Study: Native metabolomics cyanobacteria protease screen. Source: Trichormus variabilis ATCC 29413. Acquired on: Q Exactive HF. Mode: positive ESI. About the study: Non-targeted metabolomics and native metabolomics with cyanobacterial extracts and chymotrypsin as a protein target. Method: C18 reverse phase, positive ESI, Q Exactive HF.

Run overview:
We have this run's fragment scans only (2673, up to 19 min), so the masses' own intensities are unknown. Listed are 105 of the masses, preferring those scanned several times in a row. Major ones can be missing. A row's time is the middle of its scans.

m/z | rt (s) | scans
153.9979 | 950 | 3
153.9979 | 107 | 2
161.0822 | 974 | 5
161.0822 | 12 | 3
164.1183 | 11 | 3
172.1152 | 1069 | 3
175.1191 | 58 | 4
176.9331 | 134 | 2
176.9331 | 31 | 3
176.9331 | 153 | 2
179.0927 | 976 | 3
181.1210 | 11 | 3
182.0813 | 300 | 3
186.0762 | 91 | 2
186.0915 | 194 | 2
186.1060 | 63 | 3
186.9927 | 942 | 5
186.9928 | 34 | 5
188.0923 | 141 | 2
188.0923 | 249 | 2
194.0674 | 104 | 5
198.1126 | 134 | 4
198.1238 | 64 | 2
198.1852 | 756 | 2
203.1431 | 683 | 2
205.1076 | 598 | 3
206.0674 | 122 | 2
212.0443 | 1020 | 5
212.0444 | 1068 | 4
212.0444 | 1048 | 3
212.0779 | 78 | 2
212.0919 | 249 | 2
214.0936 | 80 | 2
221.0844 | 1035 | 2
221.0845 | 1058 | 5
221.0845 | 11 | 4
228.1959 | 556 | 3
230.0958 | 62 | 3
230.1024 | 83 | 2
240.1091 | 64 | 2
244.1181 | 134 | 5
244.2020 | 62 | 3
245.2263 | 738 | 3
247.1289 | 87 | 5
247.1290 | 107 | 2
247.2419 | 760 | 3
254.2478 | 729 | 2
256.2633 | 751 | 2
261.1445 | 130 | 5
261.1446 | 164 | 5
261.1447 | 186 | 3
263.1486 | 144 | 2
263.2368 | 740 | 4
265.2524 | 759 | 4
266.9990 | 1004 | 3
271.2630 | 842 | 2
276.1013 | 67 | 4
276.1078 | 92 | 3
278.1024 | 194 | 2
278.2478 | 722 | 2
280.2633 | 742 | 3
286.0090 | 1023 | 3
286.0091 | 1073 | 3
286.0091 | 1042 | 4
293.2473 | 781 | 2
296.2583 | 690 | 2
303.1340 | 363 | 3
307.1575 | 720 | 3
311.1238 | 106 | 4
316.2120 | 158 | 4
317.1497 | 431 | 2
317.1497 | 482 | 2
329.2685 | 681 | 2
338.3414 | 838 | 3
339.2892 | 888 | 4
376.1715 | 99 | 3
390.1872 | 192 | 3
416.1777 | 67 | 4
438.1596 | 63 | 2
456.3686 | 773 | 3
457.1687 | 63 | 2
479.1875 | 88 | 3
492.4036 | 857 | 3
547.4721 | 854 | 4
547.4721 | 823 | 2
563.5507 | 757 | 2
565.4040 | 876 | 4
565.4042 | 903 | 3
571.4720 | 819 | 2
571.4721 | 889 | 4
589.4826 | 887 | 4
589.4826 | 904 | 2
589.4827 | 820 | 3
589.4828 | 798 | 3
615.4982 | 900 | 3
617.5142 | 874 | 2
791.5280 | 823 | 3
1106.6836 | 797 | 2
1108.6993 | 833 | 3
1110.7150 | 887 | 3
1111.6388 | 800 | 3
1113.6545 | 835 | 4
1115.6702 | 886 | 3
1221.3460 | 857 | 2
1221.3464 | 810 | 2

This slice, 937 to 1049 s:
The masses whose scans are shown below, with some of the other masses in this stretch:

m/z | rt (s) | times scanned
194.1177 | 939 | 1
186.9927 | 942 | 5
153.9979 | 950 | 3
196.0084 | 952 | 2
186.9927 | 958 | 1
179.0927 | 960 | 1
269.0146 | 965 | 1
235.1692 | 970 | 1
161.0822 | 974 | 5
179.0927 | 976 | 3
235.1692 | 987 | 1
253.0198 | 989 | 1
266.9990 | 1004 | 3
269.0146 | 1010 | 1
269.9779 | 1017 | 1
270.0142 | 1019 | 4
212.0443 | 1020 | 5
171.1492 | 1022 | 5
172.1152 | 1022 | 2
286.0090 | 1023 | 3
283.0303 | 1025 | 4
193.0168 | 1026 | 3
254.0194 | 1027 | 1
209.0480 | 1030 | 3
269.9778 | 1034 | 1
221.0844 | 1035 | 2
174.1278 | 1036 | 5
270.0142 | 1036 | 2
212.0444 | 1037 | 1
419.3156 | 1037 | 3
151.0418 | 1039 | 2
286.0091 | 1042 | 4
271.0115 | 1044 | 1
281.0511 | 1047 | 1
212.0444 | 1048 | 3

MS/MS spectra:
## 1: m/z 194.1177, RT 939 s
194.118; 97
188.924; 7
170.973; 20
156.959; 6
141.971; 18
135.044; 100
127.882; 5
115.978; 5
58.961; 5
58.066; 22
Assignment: Ion formula probably C11H16NO2+. This spectrum alone may not be enough to confirm it. (p = 0.77).
Peak assignments:
  194.118 C11H16NO2+ precursor
  135.044 C8H7O2+
  58.066 C3H8N+
Candidates for C11H15NO2 [M+H]+, with the chance of each:
  21% Butyl 4-aminobenzoate, CCCCOC(=O)c1ccc(N)cc1
  5% pentyl pyridine-4-carboxylate, CCCCCOC(=O)c1ccncc1
  74% other

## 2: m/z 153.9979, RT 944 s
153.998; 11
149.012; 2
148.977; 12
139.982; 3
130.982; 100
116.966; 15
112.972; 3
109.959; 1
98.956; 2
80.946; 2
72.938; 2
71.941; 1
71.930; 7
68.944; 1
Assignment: Likely inorganic or metal-containing ion. (p = 0.80)

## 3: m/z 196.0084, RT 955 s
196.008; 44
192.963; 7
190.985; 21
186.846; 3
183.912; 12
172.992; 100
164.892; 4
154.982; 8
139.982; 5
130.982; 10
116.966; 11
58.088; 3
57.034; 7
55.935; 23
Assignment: Likely inorganic or metal-containing ion. (p = 0.80)

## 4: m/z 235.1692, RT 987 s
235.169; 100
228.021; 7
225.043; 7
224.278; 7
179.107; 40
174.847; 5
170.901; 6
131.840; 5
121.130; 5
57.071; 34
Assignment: [M+H]+ of C15H22O2; best candidate, uncertain: 3,5-Ditert-butyl-4-hydroxybenzaldehyde, CC(C)(C)c1cc(C=O)cc(C(C)(C)C)c1O. (p = 0.55).
Peak assignments:
  235.169 C15H23O2+ precursor
  179.107 C11H15O2+
  57.071 C4H9+
Candidates for C15H22O2 [M+H]+, with the chance of each:
  55% 3,5-Ditert-butyl-4-hydroxybenzaldehyde, CC(C)(C)c1cc(C=O)cc(C(C)(C)C)c1O
  10% 3,5-Di-tert-butylsalicylaldehyde, CC(C)(C)c1cc(C=O)c(O)c(C(C)(C)C)c1
  35% other

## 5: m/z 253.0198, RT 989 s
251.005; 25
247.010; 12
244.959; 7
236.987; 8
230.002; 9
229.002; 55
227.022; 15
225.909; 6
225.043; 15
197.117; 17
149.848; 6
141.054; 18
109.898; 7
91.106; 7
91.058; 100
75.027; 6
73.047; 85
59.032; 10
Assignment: Reads as iron adduct ion (FeC7H17O4S+). (p = 0.92)

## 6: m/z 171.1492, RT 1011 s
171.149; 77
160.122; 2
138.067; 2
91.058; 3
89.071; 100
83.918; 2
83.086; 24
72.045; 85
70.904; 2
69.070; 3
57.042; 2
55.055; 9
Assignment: C9H19N2O+; most likely C9H18N2O as [M+H]+. No structure assigned. (p = 0.90).
Peak assignments:
  171.149 C9H19N2O+ precursor
  89.071 C3H9N2O+
  83.086 C6H11+
  72.045 C3H6NO+
  55.055 C4H7+
Candidates for C9H18N2O [M+H]+, with the chance of each:
  28% 3-Cyclohexyl-1,1-dimethylurea, CN(C)C(=O)NC1CCCCC1
  72% other

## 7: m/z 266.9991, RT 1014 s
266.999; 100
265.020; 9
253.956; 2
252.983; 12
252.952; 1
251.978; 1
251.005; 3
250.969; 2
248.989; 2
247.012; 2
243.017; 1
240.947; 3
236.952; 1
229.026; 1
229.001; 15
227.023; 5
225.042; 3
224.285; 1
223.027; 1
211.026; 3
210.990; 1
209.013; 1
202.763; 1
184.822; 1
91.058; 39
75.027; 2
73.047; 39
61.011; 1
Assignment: Likely metal adduct ion. (p = 0.59)

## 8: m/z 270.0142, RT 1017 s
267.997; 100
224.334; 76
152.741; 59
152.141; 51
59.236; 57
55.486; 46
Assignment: Likely siloxane background ion. A better scan would help confirm this. (p = 0.93)

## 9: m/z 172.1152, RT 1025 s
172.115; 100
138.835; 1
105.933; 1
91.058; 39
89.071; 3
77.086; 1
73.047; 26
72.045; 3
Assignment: No confident formula. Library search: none.

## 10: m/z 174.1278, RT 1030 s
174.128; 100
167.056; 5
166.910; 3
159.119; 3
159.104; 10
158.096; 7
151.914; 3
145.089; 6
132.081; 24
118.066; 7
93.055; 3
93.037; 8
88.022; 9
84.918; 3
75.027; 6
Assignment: [M+H]+ of C12H15N; best candidate, uncertain: 2,2,4-Trimethyl-1,2-dihydroquinoline, CC1=CC(C)(C)Nc2ccccc21.

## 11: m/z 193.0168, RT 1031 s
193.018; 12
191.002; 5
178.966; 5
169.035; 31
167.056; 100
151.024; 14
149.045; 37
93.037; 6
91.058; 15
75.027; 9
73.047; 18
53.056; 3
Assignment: Likely siloxane background ion. (p = 0.95)

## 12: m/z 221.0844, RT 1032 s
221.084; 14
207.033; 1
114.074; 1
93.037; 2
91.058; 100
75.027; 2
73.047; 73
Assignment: Likely metal adduct ion. (p = 0.97)

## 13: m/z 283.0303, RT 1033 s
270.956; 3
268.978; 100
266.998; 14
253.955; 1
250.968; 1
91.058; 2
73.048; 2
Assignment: Likely inorganic or metal-containing ion. (p = 0.80)

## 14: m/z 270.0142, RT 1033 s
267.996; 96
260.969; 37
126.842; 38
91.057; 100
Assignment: Likely siloxane background ion. A better scan would help confirm this. (p = 0.93)

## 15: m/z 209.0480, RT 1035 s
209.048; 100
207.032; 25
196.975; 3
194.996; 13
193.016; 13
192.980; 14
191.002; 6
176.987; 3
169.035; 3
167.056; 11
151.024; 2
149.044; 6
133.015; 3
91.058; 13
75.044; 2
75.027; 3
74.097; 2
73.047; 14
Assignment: Likely siloxane background ion. (p = 0.95)

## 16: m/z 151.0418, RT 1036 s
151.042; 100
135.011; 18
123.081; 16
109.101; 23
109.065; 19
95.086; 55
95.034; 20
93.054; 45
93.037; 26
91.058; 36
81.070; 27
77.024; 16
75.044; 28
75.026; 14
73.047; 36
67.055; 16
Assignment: Small ions: 93.054 C3H9O3+, 77.024 C2H5O3+, 75.044 C3H7O2+. No confident formula. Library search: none.

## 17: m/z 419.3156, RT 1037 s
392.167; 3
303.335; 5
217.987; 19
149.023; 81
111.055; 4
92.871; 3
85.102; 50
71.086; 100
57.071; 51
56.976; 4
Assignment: Small ions: 149.023 C8H5O3+, 85.102 C6H13+, 71.086 C5H11+. No confident formula. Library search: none.

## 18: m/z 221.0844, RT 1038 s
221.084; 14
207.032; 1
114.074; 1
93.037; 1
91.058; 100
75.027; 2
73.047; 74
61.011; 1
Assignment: Likely metal adduct ion. (p = 0.97)

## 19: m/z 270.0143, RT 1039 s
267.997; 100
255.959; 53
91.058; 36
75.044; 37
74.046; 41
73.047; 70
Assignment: Likely siloxane background ion. A better scan would help confirm this. (p = 0.93)

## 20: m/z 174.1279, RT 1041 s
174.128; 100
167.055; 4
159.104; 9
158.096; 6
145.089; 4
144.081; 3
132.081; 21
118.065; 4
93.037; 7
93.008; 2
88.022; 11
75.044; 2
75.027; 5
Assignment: [M+H]+ of C12H15N; best candidate, uncertain: 2,2,4-Trimethyl-1,2-dihydroquinoline, CC1=CC(C)(C)Nc2ccccc21. (p = 0.67).
Peak assignments:
  174.128 C12H16N+ precursor
  159.104 C11H13N+•
  158.096 C11H12N+
  145.089 C10H11N+•
  144.081 C10H10N+
  132.081 C9H10N+
  118.065 C8H8N+
Candidates for C12H15N [M+H]+, with the chance of each:
  67% 2,2,4-Trimethyl-1,2-dihydroquinoline, CC1=CC(C)(C)Nc2ccccc21
  33% other

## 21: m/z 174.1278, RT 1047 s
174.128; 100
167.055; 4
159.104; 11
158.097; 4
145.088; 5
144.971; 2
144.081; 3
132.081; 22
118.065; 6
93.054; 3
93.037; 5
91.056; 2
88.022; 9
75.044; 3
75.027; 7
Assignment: [M+H]+ of C12H15N; best candidate, uncertain: 2,2,4-Trimethyl-1,2-dihydroquinoline, CC1=CC(C)(C)Nc2ccccc21. (p = 0.67).
Peak assignments:
  174.128 C12H16N+ precursor
  159.104 C11H13N+•
  158.097 C11H12N+
  144.081 C10H10N+
  132.081 C9H10N+
  118.065 C8H8N+
Candidates for C12H15N [M+H]+, with the chance of each:
  67% 2,2,4-Trimethyl-1,2-dihydroquinoline, CC1=CC(C)(C)Nc2ccccc21
  33% other

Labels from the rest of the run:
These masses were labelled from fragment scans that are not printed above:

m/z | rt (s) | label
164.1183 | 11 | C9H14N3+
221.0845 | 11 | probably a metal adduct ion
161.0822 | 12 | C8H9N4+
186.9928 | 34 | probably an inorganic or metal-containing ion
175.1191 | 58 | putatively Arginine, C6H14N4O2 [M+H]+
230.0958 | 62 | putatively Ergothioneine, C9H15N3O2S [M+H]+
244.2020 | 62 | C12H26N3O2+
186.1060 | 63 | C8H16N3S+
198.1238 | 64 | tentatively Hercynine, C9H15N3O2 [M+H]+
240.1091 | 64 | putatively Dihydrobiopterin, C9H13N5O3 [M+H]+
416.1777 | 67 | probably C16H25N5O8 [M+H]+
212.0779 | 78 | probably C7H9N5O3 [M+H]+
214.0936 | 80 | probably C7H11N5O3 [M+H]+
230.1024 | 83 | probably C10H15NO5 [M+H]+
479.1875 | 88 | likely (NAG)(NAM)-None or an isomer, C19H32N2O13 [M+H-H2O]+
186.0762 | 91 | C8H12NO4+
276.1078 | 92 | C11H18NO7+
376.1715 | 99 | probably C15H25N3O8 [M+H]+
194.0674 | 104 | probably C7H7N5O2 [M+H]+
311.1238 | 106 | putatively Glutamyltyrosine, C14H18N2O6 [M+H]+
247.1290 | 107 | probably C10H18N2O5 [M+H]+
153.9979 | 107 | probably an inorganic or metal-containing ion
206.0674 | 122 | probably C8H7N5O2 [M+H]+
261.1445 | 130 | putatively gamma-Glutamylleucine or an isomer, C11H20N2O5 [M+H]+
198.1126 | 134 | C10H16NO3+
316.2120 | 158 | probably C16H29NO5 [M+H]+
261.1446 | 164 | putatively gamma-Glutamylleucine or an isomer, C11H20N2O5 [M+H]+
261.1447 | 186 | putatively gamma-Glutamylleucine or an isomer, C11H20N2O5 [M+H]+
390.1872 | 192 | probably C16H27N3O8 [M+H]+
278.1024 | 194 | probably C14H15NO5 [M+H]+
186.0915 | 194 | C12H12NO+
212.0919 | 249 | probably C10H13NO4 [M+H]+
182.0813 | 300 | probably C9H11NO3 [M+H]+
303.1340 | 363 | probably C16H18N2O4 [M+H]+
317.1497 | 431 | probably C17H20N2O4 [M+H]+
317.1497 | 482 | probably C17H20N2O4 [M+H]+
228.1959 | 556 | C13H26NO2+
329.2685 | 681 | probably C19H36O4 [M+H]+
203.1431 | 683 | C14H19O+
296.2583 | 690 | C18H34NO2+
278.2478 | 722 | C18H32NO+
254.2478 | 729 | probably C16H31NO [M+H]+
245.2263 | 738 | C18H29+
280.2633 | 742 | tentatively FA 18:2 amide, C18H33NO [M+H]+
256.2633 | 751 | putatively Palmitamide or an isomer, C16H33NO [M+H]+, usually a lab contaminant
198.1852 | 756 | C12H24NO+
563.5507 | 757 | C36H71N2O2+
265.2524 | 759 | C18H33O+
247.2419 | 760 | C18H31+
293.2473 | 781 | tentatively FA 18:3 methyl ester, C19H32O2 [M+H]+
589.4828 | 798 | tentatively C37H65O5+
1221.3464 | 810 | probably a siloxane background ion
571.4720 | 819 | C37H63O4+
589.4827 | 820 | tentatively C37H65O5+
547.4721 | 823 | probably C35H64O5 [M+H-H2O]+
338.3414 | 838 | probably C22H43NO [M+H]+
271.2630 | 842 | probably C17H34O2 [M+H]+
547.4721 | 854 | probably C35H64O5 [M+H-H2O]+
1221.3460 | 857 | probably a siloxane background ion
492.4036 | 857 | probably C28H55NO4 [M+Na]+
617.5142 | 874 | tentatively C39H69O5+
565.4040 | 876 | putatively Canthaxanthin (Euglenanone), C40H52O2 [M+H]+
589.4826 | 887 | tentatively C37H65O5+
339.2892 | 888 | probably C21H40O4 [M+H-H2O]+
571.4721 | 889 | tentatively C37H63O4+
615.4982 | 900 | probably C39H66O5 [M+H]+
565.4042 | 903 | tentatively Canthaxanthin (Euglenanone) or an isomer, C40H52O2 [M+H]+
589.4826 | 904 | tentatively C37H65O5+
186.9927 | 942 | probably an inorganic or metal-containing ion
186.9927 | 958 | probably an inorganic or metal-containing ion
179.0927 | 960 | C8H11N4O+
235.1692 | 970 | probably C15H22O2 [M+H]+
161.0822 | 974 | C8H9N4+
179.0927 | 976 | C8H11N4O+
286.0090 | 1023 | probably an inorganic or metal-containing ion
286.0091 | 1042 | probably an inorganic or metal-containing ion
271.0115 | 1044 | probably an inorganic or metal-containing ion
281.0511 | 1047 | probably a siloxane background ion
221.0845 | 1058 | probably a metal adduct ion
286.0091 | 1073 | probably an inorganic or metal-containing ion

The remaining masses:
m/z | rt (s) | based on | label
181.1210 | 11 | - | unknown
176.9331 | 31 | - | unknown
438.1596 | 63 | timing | probably [M+Na]+ of the molecule that gives 416.1777 (C16H25N5O8)
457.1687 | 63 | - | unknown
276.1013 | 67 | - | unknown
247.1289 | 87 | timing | probably [M+NH4]+ of the molecule that gives 230.1024 (C10H15NO5)
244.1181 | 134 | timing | probably [M+H-NH3]+ of the molecule that gives 261.1445 (putatively gamma-Glutamylleucine or an isomer)
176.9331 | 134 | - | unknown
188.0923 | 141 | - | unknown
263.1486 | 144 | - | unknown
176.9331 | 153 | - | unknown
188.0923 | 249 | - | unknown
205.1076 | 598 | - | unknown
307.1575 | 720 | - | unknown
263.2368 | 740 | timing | probably [M+H-NH3]+ of the molecule that gives 280.2633 (tentatively FA 18:2 amide)
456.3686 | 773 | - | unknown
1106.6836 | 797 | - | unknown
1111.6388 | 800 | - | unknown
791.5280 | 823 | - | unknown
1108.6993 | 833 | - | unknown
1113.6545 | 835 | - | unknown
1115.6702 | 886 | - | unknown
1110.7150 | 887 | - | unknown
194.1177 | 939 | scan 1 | tentatively C11H16NO2+
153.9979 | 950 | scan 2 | probably an inorganic or metal-containing ion
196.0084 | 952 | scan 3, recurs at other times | probably an inorganic or metal-containing ion (perhaps background, or a peak's tail)
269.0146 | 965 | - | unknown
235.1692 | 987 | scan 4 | tentatively 3,5-Ditert-butyl-4-hydroxybenzaldehyde, C15H22O2 [M+H]+, usually a lab contaminant
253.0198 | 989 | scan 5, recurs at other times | probably an iron adduct ion (perhaps background, or a peak's tail)
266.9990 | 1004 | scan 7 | probably a metal adduct ion
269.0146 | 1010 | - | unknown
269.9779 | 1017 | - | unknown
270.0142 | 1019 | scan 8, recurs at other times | probably a siloxane background ion (perhaps background, or a peak's tail)
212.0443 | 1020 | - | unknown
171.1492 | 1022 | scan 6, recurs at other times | probably C9H18N2O [M+H]+ (perhaps background, or a peak's tail)
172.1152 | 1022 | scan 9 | unknown
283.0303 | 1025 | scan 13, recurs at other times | probably an inorganic or metal-containing ion (perhaps background, or a peak's tail)
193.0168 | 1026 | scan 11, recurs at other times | probably a siloxane background ion (perhaps background, or a peak's tail)
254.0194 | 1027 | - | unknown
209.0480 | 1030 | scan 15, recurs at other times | probably a siloxane background ion (perhaps background, or a peak's tail)
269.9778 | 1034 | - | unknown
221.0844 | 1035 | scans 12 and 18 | probably a metal adduct ion
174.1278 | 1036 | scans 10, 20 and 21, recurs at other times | tentatively 2,2,4-Trimethyl-1,2-dihydroquinoline, C12H15N [M+H]+, usually a lab contaminant (perhaps background, or a peak's tail)
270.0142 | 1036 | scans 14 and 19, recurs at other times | probably a siloxane background ion (perhaps background, or a peak's tail)
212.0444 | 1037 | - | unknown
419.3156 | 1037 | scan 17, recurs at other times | unknown (perhaps background, or a peak's tail)
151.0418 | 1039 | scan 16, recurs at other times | unknown (perhaps background, or a peak's tail)
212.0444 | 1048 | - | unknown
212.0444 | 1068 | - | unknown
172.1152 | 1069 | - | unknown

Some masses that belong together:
- At 67 s, 2 masses probably come from one molecule, C16H25N5O8: 416.1777 [M+H]+ and 438.1596 [M+Na]+.
- At 83 s, 2 masses probably come from one molecule, C10H15NO5: 230.1024 [M+H]+ and 247.1289 [M+NH4]+.
- At 130 s, 2 masses probably come from one molecule, putatively gamma-Glutamylleucine or an isomer (C11H20N2O5): 261.1445 [M+H]+ and 244.1181 [M+H-NH3]+.
- At 742 s, 2 masses probably come from one molecule, tentatively FA 18:2 amide (C18H33NO): 280.2633 [M+H]+ and 263.2368 [M+H-NH3]+.